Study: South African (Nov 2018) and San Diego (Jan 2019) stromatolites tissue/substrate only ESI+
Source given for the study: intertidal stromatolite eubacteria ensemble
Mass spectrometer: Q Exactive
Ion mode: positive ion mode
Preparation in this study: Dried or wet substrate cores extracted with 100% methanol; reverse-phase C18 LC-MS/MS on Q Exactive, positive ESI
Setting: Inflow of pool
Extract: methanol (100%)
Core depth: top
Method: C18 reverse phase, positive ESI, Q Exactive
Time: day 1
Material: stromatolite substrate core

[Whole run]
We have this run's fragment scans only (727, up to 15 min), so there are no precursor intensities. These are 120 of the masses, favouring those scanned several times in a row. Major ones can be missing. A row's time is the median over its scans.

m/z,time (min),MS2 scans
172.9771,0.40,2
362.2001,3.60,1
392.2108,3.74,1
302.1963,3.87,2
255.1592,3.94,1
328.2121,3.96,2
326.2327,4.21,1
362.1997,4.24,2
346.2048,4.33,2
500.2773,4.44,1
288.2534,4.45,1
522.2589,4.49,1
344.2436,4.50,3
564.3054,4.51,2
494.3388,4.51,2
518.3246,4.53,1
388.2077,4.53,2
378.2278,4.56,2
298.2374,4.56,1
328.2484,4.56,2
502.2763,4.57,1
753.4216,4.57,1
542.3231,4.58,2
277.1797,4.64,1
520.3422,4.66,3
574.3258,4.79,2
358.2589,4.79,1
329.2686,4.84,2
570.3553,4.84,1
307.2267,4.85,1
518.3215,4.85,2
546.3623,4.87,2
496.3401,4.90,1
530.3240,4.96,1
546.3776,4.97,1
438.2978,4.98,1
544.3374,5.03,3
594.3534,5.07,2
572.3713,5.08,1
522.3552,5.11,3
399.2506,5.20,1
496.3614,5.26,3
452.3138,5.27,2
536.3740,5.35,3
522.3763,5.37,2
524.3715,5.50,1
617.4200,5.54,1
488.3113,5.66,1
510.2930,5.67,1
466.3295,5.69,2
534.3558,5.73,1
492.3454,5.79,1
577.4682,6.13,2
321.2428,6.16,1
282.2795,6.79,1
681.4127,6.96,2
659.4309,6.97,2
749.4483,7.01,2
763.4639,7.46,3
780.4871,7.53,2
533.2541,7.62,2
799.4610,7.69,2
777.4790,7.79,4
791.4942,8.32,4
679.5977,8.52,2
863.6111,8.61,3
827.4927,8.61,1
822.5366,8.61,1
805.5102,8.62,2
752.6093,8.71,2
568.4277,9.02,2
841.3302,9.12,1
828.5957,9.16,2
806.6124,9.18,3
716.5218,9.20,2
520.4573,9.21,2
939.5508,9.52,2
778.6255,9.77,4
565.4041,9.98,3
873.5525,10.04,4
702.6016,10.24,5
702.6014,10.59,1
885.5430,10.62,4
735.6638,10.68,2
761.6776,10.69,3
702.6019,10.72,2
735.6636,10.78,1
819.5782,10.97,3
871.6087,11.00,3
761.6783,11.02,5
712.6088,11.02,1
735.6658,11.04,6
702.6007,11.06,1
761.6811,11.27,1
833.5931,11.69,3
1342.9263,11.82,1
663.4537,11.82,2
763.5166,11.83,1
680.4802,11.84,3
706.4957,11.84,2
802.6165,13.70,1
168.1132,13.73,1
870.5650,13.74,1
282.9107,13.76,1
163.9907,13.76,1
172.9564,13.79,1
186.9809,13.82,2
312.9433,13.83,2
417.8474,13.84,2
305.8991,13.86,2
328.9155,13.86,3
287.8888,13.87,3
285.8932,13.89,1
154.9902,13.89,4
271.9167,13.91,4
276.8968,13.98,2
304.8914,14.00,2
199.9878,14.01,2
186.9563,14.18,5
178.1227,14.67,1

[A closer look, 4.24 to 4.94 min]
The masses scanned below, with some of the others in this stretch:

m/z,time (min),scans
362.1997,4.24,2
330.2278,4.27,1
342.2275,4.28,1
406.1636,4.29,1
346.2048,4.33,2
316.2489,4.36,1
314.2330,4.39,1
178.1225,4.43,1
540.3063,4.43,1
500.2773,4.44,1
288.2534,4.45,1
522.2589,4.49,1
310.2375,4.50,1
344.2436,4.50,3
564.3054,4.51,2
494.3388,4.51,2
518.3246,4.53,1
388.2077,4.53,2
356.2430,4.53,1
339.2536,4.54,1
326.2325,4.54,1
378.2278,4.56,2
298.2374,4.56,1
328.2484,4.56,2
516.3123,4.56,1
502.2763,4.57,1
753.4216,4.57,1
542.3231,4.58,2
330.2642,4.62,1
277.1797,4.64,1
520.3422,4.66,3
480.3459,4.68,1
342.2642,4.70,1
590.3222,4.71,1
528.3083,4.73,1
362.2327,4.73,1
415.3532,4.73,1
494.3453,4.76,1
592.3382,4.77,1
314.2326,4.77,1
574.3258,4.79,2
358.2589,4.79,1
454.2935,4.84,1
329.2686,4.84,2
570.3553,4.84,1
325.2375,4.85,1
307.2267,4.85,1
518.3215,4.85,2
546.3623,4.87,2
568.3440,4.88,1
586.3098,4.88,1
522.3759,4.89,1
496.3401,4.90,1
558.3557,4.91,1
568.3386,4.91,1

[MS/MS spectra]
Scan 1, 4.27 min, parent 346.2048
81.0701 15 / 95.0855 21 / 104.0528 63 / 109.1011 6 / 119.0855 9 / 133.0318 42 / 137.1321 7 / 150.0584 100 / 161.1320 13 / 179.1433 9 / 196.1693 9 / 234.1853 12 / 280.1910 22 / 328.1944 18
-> C17H32NO4S+; most likely C17H31NO4S as [M+H]+. No structure assigned. Confidence 0.86. Likely class: Carboxylic acids and derivatives.
Annotated peaks:
81.0701 C6H9+
95.0855 C7H11+
104.0528 C4H10NS+
109.1011 C8H13+
119.0855 C9H11+
133.0318 C5H9O2S+
137.1321 C10H17+
150.0584 C5H12NO2S+
161.1320 C12H17+
179.1433 C12H19O+
196.1693 C12H22NO+
234.1853 C15H24NO+
280.1910 C16H26NO3+
328.1944 C17H30NO3S+ (H2O lost)

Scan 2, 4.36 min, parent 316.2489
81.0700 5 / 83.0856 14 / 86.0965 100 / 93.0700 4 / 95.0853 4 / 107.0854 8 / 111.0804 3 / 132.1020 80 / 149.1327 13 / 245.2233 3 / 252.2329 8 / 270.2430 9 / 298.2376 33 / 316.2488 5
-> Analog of 3-hydroxydecanoyl leucine (CCCCCCCC(O)CC(=O)NC(CC(C)C)C(=O)O); mass difference +14.0157, +CH2. (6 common, 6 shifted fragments) Formula C17H33NO4, [M+H]+. Probably one more CH2 (methylated form or homolog); the site is not known.
Annotated peaks:
81.0700 C6H9+
83.0856 C6H11+
86.0965 C5H12N+
93.0700 C7H9+
95.0853 C7H11+
107.0854 C8H11+
111.0804 C7H11O+
132.1020 C6H14NO2+
149.1327 C11H17+
252.2329 C16H30NO+ (CH2O2 + H2O lost)
270.2430 C16H32NO2+ (CH2O2 lost)
298.2376 C17H32NO3+ (H2O lost)
316.2488 C17H34NO4+ (precursor)

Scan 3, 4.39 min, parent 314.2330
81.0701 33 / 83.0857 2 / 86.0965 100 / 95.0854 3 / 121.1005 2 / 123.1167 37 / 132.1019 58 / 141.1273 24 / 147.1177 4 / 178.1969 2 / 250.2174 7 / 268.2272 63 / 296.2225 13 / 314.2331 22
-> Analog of 3-hydroxydecanoyl leucine (CCCCCCCC(O)CC(=O)NC(CC(C)C)C(=O)O); mass difference +12.0000, +C. 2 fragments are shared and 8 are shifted. That gives C17H31NO4 ([M+H]+). Treat the relationship as a lead only.
Annotated peaks:
81.0701 C6H9+
83.0857 C6H11+
86.0965 C5H12N+
95.0854 C7H11+
121.1005 C9H13+
123.1167 C9H15+
132.1019 C6H14NO2+
147.1177 C11H15+
250.2174 C16H28NO+ (CH2O2 + H2O lost)
268.2272 C16H30NO2+ (CH2O2 lost)
296.2225 C17H30NO3+ (H2O lost)
314.2331 C17H32NO4+ (precursor)

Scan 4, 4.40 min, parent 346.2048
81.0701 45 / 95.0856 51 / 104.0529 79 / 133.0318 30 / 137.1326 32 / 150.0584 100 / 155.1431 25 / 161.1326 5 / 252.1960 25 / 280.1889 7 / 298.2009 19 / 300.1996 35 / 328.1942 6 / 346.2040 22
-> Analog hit: 3-hydroxydecanoyl methionine | CCCCCCCC(O)CC(=O)NC(CCSC)C(=O)O | [M+H]+ | delta +26.0157 | +C2H2. (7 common, 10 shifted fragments) Ion C17H32NO4S+, neutral C17H31NO4S. The scaffold is a hypothesis.
Annotated peaks:
81.0701 C6H9+
95.0856 C7H11+
104.0529 C4H10NS+
133.0318 C5H9O2S+
137.1326 C10H17+
150.0584 C5H12NO2S+
161.1326 C12H17+
252.1960 C15H26NO2+ (C2H6O2S lost)
298.2009 C16H28NO4+ (CH4S lost)
300.1996 C16H30NO2S+ (CH2O2 lost)
328.1942 C17H30NO3S+ (H2O lost)
346.2040 C17H32NO4S+ (precursor)

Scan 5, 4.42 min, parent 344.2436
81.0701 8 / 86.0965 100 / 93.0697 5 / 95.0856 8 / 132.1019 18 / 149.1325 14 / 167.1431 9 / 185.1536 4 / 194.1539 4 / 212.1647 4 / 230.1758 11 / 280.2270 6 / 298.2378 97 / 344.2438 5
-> C18H34NO5+; most likely C18H33NO5 as [M+H]+. No structure assigned. Confidence 0.96.
Annotated peaks:
81.0701 C6H9+
86.0965 C5H12N+
93.0697 C7H9+
95.0856 C7H11+
132.1019 C6H14NO2+
149.1325 C11H17+
167.1431 C11H19O+
185.1536 C11H21O2+
194.1539 C12H20NO+
212.1647 C12H22NO2+
230.1758 C12H24NO3+
280.2270 C17H30NO2+ (CH2O2 + H2O lost)
298.2378 C17H32NO3+ (CH2O2 lost)
344.2438 C18H34NO5+ (precursor)

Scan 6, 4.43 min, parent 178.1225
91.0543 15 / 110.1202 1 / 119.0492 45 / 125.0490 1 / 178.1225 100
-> The ion is C11H16NO+. Confidence 1.00.
Annotated peaks:
91.0543 C7H7+ (C4H9NO lost)
119.0492 C8H7O+ (C3H9N lost)
178.1225 C11H16NO+ (precursor)

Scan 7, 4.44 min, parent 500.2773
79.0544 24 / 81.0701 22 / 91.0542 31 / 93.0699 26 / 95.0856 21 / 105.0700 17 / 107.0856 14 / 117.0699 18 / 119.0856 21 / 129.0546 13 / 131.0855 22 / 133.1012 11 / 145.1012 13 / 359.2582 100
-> Fragments are those of a lysophosphatidylethanolamine. Mass fits LPE 20:5, C25H42NO7P, as [M+H]+.
Annotated peaks:
79.0544 C6H7+
81.0701 C6H9+
91.0542 C7H7+
93.0699 C7H9+
95.0856 C7H11+
105.0700 C8H9+
107.0856 C8H11+
117.0699 C9H9+
119.0856 C9H11+
129.0546 C6H9O3+
131.0855 C10H11+
133.1012 C10H13+
145.1012 C11H13+
359.2582 C23H35O3+

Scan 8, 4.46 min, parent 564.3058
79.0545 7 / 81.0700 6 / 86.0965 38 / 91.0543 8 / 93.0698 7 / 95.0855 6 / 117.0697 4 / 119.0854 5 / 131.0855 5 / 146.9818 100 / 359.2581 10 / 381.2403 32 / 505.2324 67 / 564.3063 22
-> Probably LPC 20:5, C28H48NO7P, as [M+Na]+. Confidence 0.81.
Annotated peaks:
79.0545 C6H7+
81.0700 C6H9+
86.0965 C5H12N+
91.0543 C7H7+
93.0698 C7H9+
95.0855 C7H11+
119.0854 C9H11+
131.0855 C10H11+
146.9818 C2H5NaO4P+
359.2581 C23H35O3+
505.2324 C25H39NaO7P+ (C3H9N lost)
564.3063 C28H48NNaO7P+ (precursor)

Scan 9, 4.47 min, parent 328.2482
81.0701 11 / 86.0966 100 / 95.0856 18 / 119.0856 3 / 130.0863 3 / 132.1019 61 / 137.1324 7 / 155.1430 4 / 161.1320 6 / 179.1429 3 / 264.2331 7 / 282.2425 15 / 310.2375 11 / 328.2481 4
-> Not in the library, but it fragments like 3-hydroxydecanoyl leucine (CCCCCCCC(O)CC(=O)NC(CC(C)C)C(=O)O) offset by +26.0157 = +C2H2. (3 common, 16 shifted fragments) Ion C18H34NO4+, neutral C18H33NO4. Suggests C2H2 more (two carbons and a double bond).
Annotated peaks:
81.0701 C6H9+
86.0966 C5H12N+
95.0856 C7H11+
119.0856 C9H11+
130.0863 C6H12NO2+
132.1019 C6H14NO2+
137.1324 C10H17+
161.1320 C12H17+
179.1429 C12H19O+
264.2331 C17H30NO+ (CH2O2 + H2O lost)
282.2425 C17H32NO2+ (CH2O2 lost)
310.2375 C18H32NO3+ (H2O lost)
328.2481 C18H34NO4+ (precursor)

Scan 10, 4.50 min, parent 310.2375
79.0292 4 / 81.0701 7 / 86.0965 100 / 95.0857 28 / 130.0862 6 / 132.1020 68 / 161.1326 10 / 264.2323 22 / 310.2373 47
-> The ion is C18H32NO3+. Confidence 1.00.
Annotated peaks:
81.0701 C6H9+
86.0965 C5H12N+
95.0857 C7H11+
130.0862 C6H12NO2+
132.1020 C6H14NO2+
161.1326 C12H17+
264.2323 C17H30NO+ (CH2O2 lost)
310.2373 C18H32NO3+ (precursor)

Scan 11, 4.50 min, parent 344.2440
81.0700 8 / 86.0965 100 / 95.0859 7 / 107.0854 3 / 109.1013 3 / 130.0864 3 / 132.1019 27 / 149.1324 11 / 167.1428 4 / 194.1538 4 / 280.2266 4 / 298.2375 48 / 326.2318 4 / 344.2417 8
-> Level 3: related to the [M+H]+ ion of 3-hydroxylauroyl leucine, CCCCCCCCCC(O)CC(=O)NC(CC(C)C)C(=O)O, with +O -H2 (+13.9793 Da). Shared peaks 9, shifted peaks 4. That gives C18H33NO5 ([M+H]+). Most simply CH2 oxidized to a carbonyl, position undetermined. The link is tentative.
Annotated peaks:
81.0700 C6H9+
86.0965 C5H12N+
95.0859 C7H11+
107.0854 C8H11+
130.0864 C6H12NO2+
132.1019 C6H14NO2+
280.2266 C17H30NO2+ (CH2O2 + H2O lost)
298.2375 C17H32NO3+ (CH2O2 lost)
326.2318 C18H32NO4+ (H2O lost)
344.2417 C18H34NO5+ (precursor)

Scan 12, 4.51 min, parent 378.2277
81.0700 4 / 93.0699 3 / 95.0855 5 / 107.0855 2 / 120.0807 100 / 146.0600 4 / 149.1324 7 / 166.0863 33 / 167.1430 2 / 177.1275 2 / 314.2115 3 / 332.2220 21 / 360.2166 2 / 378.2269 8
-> C21H32NO5+; most likely C21H31NO5 as [M+H]+. No structure assigned. Confidence 0.97.
Annotated peaks:
81.0700 C6H9+
95.0855 C7H11+
120.0807 C8H10N+
146.0600 C9H8NO+
149.1324 C11H17+
166.0863 C9H12NO2+
332.2220 C20H30NO3+ (CH2O2 lost)
378.2269 C21H32NO5+ (precursor)

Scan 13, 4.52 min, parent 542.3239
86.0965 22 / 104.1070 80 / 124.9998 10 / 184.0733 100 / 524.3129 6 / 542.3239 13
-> Elutes with scan 8, and together they fit one molecule, C28H48NO7P, as [M+Na]+ there and [M+H]+ here. [M+H]+ of LPC 20:5, C28H48NO7P (rule-based lipid annotation).
Annotated peaks:
86.0965 C5H12N+
104.1070 C5H14NO+
124.9998 C2H6O4P+
184.0733 C5H15NO4P+
524.3129 C28H47NO6P+ (H2O lost)
542.3239 C28H49NO7P+ (precursor)

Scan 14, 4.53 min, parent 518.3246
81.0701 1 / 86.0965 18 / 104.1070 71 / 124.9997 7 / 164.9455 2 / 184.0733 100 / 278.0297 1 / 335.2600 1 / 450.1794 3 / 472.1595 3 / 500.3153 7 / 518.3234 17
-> Lipid: LPC 18:3 (C26H48NO7P, [M+H]+).
Annotated peaks:
86.0965 C5H12N+
104.1070 C5H14NO+
124.9997 C2H6O4P+
184.0733 C5H15NO4P+
500.3153 C26H47NO6P+ (H2O lost)
518.3234 C26H49NO7P+ (precursor)

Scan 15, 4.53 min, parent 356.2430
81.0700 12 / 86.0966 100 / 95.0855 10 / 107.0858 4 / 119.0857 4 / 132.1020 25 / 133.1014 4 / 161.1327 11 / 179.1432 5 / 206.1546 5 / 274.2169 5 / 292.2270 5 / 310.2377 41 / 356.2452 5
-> C19H34NO5+; most likely C19H33NO5 as [M+H]+. No structure assigned. Confidence 0.83. Likely class: Carboxylic acids and derivatives.
Annotated peaks:
81.0700 C6H9+
86.0966 C5H12N+
95.0855 C7H11+
119.0857 C9H11+
132.1020 C6H14NO2+
133.1014 C10H13+
161.1327 C12H17+
179.1432 C12H19O+
206.1546 C13H20NO+
274.2169 C18H28NO+
292.2270 C18H30NO2+ (CH2O2 + H2O lost)
310.2377 C18H32NO3+ (CH2O2 lost)
356.2452 C19H34NO5+ (precursor)

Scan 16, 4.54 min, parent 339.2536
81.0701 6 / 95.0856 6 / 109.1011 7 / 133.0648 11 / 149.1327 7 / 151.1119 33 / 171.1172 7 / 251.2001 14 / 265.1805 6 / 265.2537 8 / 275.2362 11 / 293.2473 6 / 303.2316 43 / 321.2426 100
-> C20H35O4+; most likely C20H34O4 as [M+H]+. No structure assigned. Confidence 0.80.
Annotated peaks:
81.0701 C6H9+
95.0856 C7H11+
109.1011 C8H13+
133.0648 C9H9O+
149.1327 C11H17+
151.1119 C10H15O+
171.1172 C13H15+
251.2001 C16H27O2+ (C4H8O2 lost)
265.1805 C16H25O3+ (C4H10O lost)
275.2362 C19H31O+ (CH2O2 + H2O lost)
293.2473 C19H33O2+ (CH2O2 lost)
303.2316 C20H31O2+ (2 H2O lost)
321.2426 C20H33O3+ (H2O lost)

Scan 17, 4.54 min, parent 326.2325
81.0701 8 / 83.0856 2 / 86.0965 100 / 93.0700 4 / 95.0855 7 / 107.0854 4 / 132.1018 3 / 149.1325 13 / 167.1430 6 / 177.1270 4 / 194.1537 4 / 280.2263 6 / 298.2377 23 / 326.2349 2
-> Appears at about the same time as scan 5, and together they fit one molecule, C18H33NO5, as [M+H]+ there and [M+H-H2O]+ here. The ion is then C18H32NO4+.
Annotated peaks:
81.0701 C6H9+
86.0965 C5H12N+
95.0855 C7H11+
149.1325 C11H17+
167.1430 C11H19O+
194.1537 C12H20NO+
280.2263 C17H30NO2+ (CH2O2 lost)
298.2377 C17H32NO3+ (CO lost)
326.2349 C18H32NO4+ (precursor)

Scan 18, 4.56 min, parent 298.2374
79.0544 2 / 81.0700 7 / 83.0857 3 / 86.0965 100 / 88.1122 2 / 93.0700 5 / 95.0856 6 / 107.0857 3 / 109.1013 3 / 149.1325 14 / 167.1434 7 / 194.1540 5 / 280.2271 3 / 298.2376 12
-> The ion is C17H32NO3+. Confidence 1.00.
Annotated peaks:
81.0700 C6H9+
86.0965 C5H12N+
93.0700 C7H9+
95.0856 C7H11+
149.1325 C11H17+
167.1434 C11H19O+
194.1540 C12H20NO+
298.2376 C17H32NO3+ (precursor)

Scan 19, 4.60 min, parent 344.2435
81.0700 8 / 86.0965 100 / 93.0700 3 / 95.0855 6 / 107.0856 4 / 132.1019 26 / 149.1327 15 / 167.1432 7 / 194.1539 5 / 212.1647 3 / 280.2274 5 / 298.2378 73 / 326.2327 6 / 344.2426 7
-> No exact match. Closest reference: 3-hydroxylauroyl leucine, CCCCCCCCCC(O)CC(=O)NC(CC(C)C)C(=O)O ([M+H]+ 330.2639), shifted by +13.9793 (+O -H2). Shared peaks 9, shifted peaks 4. That gives C18H33NO5 ([M+H]+). Treat the relationship as a lead only.
Annotated peaks:
81.0700 C6H9+
86.0965 C5H12N+
93.0700 C7H9+
95.0855 C7H11+
107.0856 C8H11+
132.1019 C6H14NO2+
280.2274 C17H30NO2+ (CH2O2 + H2O lost)
298.2378 C17H32NO3+ (CH2O2 lost)
326.2327 C18H32NO4+ (H2O lost)
344.2426 C18H34NO5+ (precursor)

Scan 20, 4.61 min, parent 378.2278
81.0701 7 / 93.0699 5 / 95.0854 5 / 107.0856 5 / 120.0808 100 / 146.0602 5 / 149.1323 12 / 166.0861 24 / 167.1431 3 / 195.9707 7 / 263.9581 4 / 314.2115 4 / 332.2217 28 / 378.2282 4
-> C21H32NO5+; most likely C21H31NO5 as [M+H]+. No structure assigned. Confidence 0.97.
Annotated peaks:
81.0701 C6H9+
93.0699 C7H9+
95.0854 C7H11+
107.0856 C8H11+
120.0808 C8H10N+
146.0602 C9H8NO+
149.1323 C11H17+
166.0861 C9H12NO2+
332.2217 C20H30NO3+ (CH2O2 lost)
378.2282 C21H32NO5+ (precursor)

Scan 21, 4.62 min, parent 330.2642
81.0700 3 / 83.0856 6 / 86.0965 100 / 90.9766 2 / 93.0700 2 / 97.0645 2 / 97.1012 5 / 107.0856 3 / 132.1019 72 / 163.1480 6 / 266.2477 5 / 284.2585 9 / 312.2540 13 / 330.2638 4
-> C18H36NO4+; most likely C18H35NO4 as [M+H]+. No structure assigned. Confidence 0.99. Likely class: Carboxylic acids and derivatives.
Annotated peaks:
83.0856 C6H11+
86.0965 C5H12N+
97.1012 C7H13+
132.1019 C6H14NO2+
163.1480 C12H19+
266.2477 C17H32NO+ (CH2O2 + H2O lost)
284.2585 C17H34NO2+ (CH2O2 lost)
312.2540 C18H34NO3+ (H2O lost)
330.2638 C18H36NO4+ (precursor)

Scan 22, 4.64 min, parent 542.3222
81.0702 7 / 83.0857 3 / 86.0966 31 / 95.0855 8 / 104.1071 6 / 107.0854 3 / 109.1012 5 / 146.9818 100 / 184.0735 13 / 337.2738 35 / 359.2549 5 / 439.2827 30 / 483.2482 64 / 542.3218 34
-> Elutes with scan 8, and the two masses fit one molecule, C28H48NO7P, as [M+Na]+ there and [M+H]+ here. From this scan alone: C26H50NNaO7P+; most likely C26H50NO7P as [M+Na]+. No structure assigned. Confidence 0.97.
Annotated peaks:
81.0702 C6H9+
86.0966 C5H12N+
95.0855 C7H11+
104.1071 C5H14NO+
109.1012 C8H13+
146.9818 C2H5NaO4P+
337.2738 C21H37O3+
359.2549 C21H36NaO3+
483.2482 C23H41NaO7P+ (C3H9N lost)
542.3218 C26H50NNaO7P+ (precursor)

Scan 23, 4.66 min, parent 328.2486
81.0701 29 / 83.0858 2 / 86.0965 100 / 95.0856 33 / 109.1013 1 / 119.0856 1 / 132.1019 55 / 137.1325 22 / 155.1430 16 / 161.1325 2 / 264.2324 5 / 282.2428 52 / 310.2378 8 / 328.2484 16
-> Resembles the [M+H]+ spectrum of 3-hydroxydecanoyl leucine (CCCCCCCC(O)CC(=O)NC(CC(C)C)C(=O)O, m/z 302.2326); the precursor differs by +C2H2. (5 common, 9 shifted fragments) Ion C18H34NO4+, neutral C18H33NO4. Likely change: C2H2 more (two carbons and a double bond). The formula is firmer than the structure.
Annotated peaks:
81.0701 C6H9+
83.0858 C6H11+
86.0965 C5H12N+
95.0856 C7H11+
109.1013 C8H13+
119.0856 C9H11+
132.1019 C6H14NO2+
137.1325 C10H17+
161.1325 C12H17+
264.2324 C17H30NO+ (CH2O2 + H2O lost)
282.2428 C17H32NO2+ (CH2O2 lost)
310.2378 C18H32NO3+ (H2O lost)
328.2484 C18H34NO4+ (precursor)

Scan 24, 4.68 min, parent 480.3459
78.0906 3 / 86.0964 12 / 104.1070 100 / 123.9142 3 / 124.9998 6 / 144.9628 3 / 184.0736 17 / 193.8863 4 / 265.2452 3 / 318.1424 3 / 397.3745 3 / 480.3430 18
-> The ion is C24H51NO6P+. Confidence 1.00. Likely class: Glycerophospholipids.
Annotated peaks:
86.0964 C5H12N+
104.1070 C5H14NO+
124.9998 C2H6O4P+
184.0736 C5H15NO4P+
480.3430 C24H51NO6P+ (precursor)

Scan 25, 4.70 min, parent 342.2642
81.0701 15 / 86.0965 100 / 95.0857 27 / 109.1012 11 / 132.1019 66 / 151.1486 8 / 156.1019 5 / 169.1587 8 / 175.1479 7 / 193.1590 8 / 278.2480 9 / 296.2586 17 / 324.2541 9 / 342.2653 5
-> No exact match. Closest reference: 3-hydroxylauroyl leucine, CCCCCCCCCC(O)CC(=O)NC(CC(C)C)C(=O)O ([M+H]+ 330.2639), shifted by +12.0000 (+C). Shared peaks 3, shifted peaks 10. So [M+H]+ of C19H35NO4. Treat the relationship as a lead only.
Annotated peaks:
81.0701 C6H9+
86.0965 C5H12N+
95.0857 C7H11+
109.1012 C8H13+
132.1019 C6H14NO2+
175.1479 C13H19+
193.1590 C13H21O+
278.2480 C18H32NO+ (CH2O2 + H2O lost)
296.2586 C18H34NO2+ (CH2O2 lost)
324.2541 C19H34NO3+ (H2O lost)
342.2653 C19H36NO4+ (precursor)

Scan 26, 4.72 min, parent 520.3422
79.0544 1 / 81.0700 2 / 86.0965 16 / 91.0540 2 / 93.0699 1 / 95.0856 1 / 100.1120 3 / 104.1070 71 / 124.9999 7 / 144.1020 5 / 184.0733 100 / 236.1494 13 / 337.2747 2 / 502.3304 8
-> Lipid: LPC 18:2 (C26H50NO7P, [M+H]+).
Annotated peaks:
86.0965 C5H12N+
104.1070 C5H14NO+
124.9999 C2H6O4P+
144.1020 C7H14NO2+
184.0733 C5H15NO4P+
502.3304 C26H49NO6P+ (H2O lost)

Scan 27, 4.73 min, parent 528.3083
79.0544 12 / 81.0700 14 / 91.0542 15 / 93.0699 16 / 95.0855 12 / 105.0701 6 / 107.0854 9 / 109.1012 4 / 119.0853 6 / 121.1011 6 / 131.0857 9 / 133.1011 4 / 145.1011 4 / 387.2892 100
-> Level 3: LPE 22:5 | C27H46NO7P | [M+H]+.
Annotated peaks:
79.0544 C6H7+
81.0700 C6H9+
91.0542 C7H7+
93.0699 C7H9+
95.0855 C7H11+
105.0701 C8H9+
107.0854 C8H11+
119.0853 C9H11+
121.1011 C9H13+
131.0857 C10H11+
133.1011 C10H13+
145.1011 C11H13+
387.2892 C25H39O3+

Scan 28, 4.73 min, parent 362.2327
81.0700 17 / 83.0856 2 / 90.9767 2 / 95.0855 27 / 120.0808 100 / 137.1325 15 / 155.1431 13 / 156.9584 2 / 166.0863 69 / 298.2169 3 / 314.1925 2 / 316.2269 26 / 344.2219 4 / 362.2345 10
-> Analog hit: 3-hydroxyundecanoyl phenylalanine | CCCCCCCCC(O)CC(=O)NC(Cc1ccccc1)C(=O)O | [M+H]+ | delta +12.0000 | +C. 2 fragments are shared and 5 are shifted. Likely C21H31NO4, observed as [M+H]+. The scaffold is a hypothesis.
Annotated peaks:
81.0700 C6H9+
83.0856 C6H11+
95.0855 C7H11+
120.0808 C8H10N+
166.0863 C9H12NO2+
298.2169 C20H28NO+ (CH2O2 + H2O lost)
316.2269 C20H30NO2+ (CH2O2 lost)
344.2219 C21H30NO3+ (H2O lost)
362.2345 C21H32NO4+ (precursor)

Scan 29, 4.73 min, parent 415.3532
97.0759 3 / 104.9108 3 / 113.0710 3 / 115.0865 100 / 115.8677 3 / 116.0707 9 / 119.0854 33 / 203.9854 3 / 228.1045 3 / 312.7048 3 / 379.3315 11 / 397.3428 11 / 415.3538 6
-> C23H47N2O4+; most likely C23H46N2O4 as [M+H]+. No structure assigned. Confidence 0.97.
Possible structures for C23H46N2O4 [M+H]+ (probability):
3-hydroxyoctadecanoyl ornithine, CCCCCCCCCCCCCCCC(O)CC(=O)NC(CCCN)C(=O)O: 19%
something else: 81%
Annotated peaks:
115.0865 C5H11N2O+
116.0707 C5H10NO2+
119.0854 C9H11+
379.3315 C23H43N2O2+ (2 H2O lost)
397.3428 C23H45N2O3+ (H2O lost)
415.3538 C23H47N2O4+ (precursor)

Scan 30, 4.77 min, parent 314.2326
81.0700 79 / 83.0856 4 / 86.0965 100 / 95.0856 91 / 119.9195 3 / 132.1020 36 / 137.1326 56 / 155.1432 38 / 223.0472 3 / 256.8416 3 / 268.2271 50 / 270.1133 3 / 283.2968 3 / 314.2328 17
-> The ion is C17H32NO4+. Confidence 1.00.
Annotated peaks:
81.0700 C6H9+
86.0965 C5H12N+
95.0856 C7H11+
132.1020 C6H14NO2+
137.1326 C10H17+
155.1432 C10H19O+
268.2271 C16H30NO2+ (CH2O2 lost)
314.2328 C17H32NO4+ (precursor)

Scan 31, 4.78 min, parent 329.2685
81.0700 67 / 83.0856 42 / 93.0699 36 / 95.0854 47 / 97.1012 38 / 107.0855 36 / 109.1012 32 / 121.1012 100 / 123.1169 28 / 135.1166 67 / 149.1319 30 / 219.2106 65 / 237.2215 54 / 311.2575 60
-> The ion is C19H37O4+. Confidence 1.00. Likely class: Glycerolipids.
Annotated peaks:
81.0700 C6H9+
83.0856 C6H11+
93.0699 C7H9+
95.0854 C7H11+
97.1012 C7H13+
107.0855 C8H11+
109.1012 C8H13+
121.1012 C9H13+
123.1169 C9H15+
135.1166 C10H15+
149.1319 C11H17+
219.2106 C16H27+
237.2215 C16H29O+ (C3H8O3 lost)
311.2575 C19H35O3+ (H2O lost)

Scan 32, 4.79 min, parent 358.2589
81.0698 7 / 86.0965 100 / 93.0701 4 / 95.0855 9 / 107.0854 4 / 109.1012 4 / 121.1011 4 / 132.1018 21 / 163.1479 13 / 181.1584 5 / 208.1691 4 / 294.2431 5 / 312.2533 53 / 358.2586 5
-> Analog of 3-hydroxylauroyl leucine (CCCCCCCCCC(O)CC(=O)NC(CC(C)C)C(=O)O); mass difference +27.9949, +CO. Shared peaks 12, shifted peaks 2. That gives C19H35NO5 ([M+H]+). The link is tentative.
Annotated peaks:
81.0698 C6H9+
86.0965 C5H12N+
93.0701 C7H9+
95.0855 C7H11+
107.0854 C8H11+
121.1011 C9H13+
132.1018 C6H14NO2+
163.1479 C12H19+
181.1584 C12H21O+
294.2431 C18H32NO2+ (CH2O2 + H2O lost)
312.2533 C18H34NO3+ (CH2O2 lost)
358.2586 C19H36NO5+ (precursor)

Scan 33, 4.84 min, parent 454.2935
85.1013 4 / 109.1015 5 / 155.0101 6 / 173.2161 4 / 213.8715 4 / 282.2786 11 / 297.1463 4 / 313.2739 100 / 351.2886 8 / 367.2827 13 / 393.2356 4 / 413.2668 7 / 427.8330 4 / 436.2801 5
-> [M+H]+ of LPE 16:0, C21H44NO7P (rule-based lipid annotation).
Annotated peaks:
85.1013 C6H13+
109.1015 C8H13+
155.0101 C3H8O5P+
282.2786 C18H36NO+
313.2739 C19H37O3+
413.2668 C19H42O7P+ (C2H3N lost)

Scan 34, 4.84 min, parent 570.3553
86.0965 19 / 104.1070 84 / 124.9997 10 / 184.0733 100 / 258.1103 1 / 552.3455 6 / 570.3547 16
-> Lipid: LPC 22:5 (C30H52NO7P, [M+H]+).
Annotated peaks:
86.0965 C5H12N+
104.1070 C5H14NO+
124.9997 C2H6O4P+
184.0733 C5H15NO4P+
552.3455 C30H51NO6P+ (H2O lost)
570.3547 C30H53NO7P+ (precursor)

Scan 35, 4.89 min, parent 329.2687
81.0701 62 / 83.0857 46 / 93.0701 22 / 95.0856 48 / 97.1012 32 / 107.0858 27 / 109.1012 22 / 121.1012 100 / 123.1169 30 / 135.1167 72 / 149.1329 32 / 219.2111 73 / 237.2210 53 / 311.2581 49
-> The ion is C19H37O4+. Confidence 1.00. Likely class: Glycerolipids.
Annotated peaks:
81.0701 C6H9+
83.0857 C6H11+
93.0701 C7H9+
95.0856 C7H11+
97.1012 C7H13+
107.0858 C8H11+
109.1012 C8H13+
121.1012 C9H13+
123.1169 C9H15+
135.1167 C10H15+
149.1329 C11H17+
219.2111 C16H27+
237.2210 C16H29O+ (C3H8O3 lost)
311.2581 C19H35O3+ (H2O lost)

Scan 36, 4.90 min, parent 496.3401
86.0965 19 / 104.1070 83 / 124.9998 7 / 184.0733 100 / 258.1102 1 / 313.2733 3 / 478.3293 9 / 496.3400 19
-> [M+H]+ of LPC 16:0, C24H50NO7P (rule-based lipid annotation).
Annotated peaks:
86.0965 C5H12N+
104.1070 C5H14NO+
124.9998 C2H6O4P+
184.0733 C5H15NO4P+
478.3293 C24H49NO6P+ (H2O lost)
496.3400 C24H51NO7P+ (precursor)

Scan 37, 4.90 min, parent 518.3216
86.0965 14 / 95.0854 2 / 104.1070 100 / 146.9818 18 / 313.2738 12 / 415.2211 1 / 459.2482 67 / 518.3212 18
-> Appears at about the same time as scan 36, and the two masses fit one molecule, C24H50NO7P, as [M+H]+ there and [M+Na]+ here. LPC 16:0, C24H50NO7P, [M+Na]+ (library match).
Annotated peaks:
86.0965 C5H12N+
95.0854 C7H11+
104.1070 C5H14NO+
146.9818 C2H5NaO4P+
313.2738 C19H37O3+
415.2211 C19H37NaO6P+
459.2482 C21H41NaO7P+ (C3H9N lost)
518.3212 C24H50NNaO7P+ (precursor)

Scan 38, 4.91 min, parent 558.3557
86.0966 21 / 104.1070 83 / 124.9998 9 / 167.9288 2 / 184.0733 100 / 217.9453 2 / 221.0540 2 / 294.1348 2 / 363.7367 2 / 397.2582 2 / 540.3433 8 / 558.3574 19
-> [M+H]+ of LPC 21:4, C29H52NO7P (rule-based lipid annotation).
Annotated peaks:
86.0966 C5H12N+
104.1070 C5H14NO+
124.9998 C2H6O4P+
184.0733 C5H15NO4P+
540.3433 C29H51NO6P+ (H2O lost)
558.3574 C29H53NO7P+ (precursor)

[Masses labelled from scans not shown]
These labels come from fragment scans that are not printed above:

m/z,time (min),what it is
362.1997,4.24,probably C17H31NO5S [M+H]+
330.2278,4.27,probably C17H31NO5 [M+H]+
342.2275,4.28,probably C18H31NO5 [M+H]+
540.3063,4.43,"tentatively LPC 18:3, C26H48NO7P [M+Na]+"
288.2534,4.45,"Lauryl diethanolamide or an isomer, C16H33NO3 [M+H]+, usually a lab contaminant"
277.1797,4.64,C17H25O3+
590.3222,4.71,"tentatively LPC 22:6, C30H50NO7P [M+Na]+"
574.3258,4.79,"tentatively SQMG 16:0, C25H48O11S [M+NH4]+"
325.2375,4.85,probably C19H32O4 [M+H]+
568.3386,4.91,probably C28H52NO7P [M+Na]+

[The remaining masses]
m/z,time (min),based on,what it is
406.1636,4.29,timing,probably [M+2Na-H]+ of the molecule that gives 362.1997 (C17H31NO5S)
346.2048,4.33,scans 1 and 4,probably C17H31NO4S [M+H]+
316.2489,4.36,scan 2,probably C17H33NO4 [M+H]+
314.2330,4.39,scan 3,probably C17H31NO4 [M+H]+
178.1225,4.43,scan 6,C11H16NO+
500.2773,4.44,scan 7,"LPE 20:5, C25H42NO7P [M+H]+"
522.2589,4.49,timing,probably [M+Na]+ of the molecule that gives 500.2773 (LPE 20:5)
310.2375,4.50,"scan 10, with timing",probably [M+H-H2O]+ of the molecule that gives 328.2484 (C18H33NO4)
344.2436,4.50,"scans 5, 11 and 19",probably C18H33NO5 [M+H]+
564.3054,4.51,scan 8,"likely LPC 20:5, C28H48NO7P [M+Na]+"
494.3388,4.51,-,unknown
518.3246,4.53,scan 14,"LPC 18:3, C26H48NO7P [M+H]+"
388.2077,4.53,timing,probably [M+2Na-H]+ of the molecule that gives 344.2436 (C18H33NO5)
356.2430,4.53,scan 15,probably C19H33NO5 [M+H]+
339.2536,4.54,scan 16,probably C20H34O4 [M+H]+
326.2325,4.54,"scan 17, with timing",probably [M+H-H2O]+ of the molecule that gives 344.2436 (C18H33NO5)
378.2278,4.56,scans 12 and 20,probably C21H31NO5 [M+H]+
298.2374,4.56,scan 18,C17H32NO3+
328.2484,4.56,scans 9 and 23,probably C18H33NO4 [M+H]+
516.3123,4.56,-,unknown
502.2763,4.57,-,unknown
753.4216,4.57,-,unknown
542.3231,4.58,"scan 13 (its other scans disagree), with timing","LPC 20:5, C28H48NO7P [M+H]+, though it may just be [M+Na]+ of the molecule that gives 520.3422 (LPC 18:2)"
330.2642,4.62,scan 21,probably C18H35NO4 [M+H]+
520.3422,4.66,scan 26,"LPC 18:2, C26H50NO7P [M+H]+"
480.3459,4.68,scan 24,C24H51NO6P+
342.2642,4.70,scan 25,probably C19H35NO4 [M+H]+
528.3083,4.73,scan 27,"LPE 22:5, C27H46NO7P [M+H]+"
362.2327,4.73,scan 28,probably C21H31NO4 [M+H]+
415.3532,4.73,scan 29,probably C23H46N2O4 [M+H]+
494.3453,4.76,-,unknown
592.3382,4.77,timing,probably [M+Na]+ of the molecule that gives 570.3553 (LPC 22:5)
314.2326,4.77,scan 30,C17H32NO4+
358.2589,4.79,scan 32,probably C19H35NO5 [M+H]+
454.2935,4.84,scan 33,"LPE 16:0, C21H44NO7P [M+H]+"
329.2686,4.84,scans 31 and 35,C19H37O4+
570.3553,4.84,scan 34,"LPC 22:5, C30H52NO7P [M+H]+"
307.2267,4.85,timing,probably [M+H-H2O]+ of the molecule that gives 325.2375 (C19H32O4)
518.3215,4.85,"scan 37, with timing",probably [M+Na]+ of the molecule that gives 496.3401 (LPC 16:0)
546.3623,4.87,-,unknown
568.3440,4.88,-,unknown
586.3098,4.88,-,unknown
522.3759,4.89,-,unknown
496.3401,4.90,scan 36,"LPC 16:0, C24H50NO7P [M+H]+"
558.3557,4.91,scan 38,"LPC 21:4, C29H52NO7P [M+H]+"

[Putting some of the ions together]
- At 4.24 min, 2 masses probably come from one molecule, C17H31NO5S: 362.1997 [M+H]+ and 406.1636 [M+2Na-H]+.
- At 4.44 min, 2 masses probably come from one molecule, LPE 20:5 (C25H42NO7P): 500.2773 [M+H]+ and 522.2589 [M+Na]+.
- At 4.50 min, 3 masses probably come from one molecule, C18H33NO5: 344.2436 [M+H]+, 326.2325 [M+H-H2O]+ and 388.2077 [M+2Na-H]+.
- At 4.56 min, 2 masses probably come from one molecule, C18H33NO4: 328.2484 [M+H]+ and 310.2375 [M+H-H2O]+.
- At 4.84 min, 2 masses probably come from one molecule, LPC 22:5 (C30H52NO7P): 570.3553 [M+H]+ and 592.3382 [M+Na]+.
- At 4.85 min, 2 masses probably come from one molecule, C19H32O4: 325.2375 [M+H]+ and 307.2267 [M+H-H2O]+.
- At 4.90 min, 2 masses probably come from one molecule, LPC 16:0 (C24H50NO7P): 496.3401 [M+H]+ and 518.3215 [M+Na]+.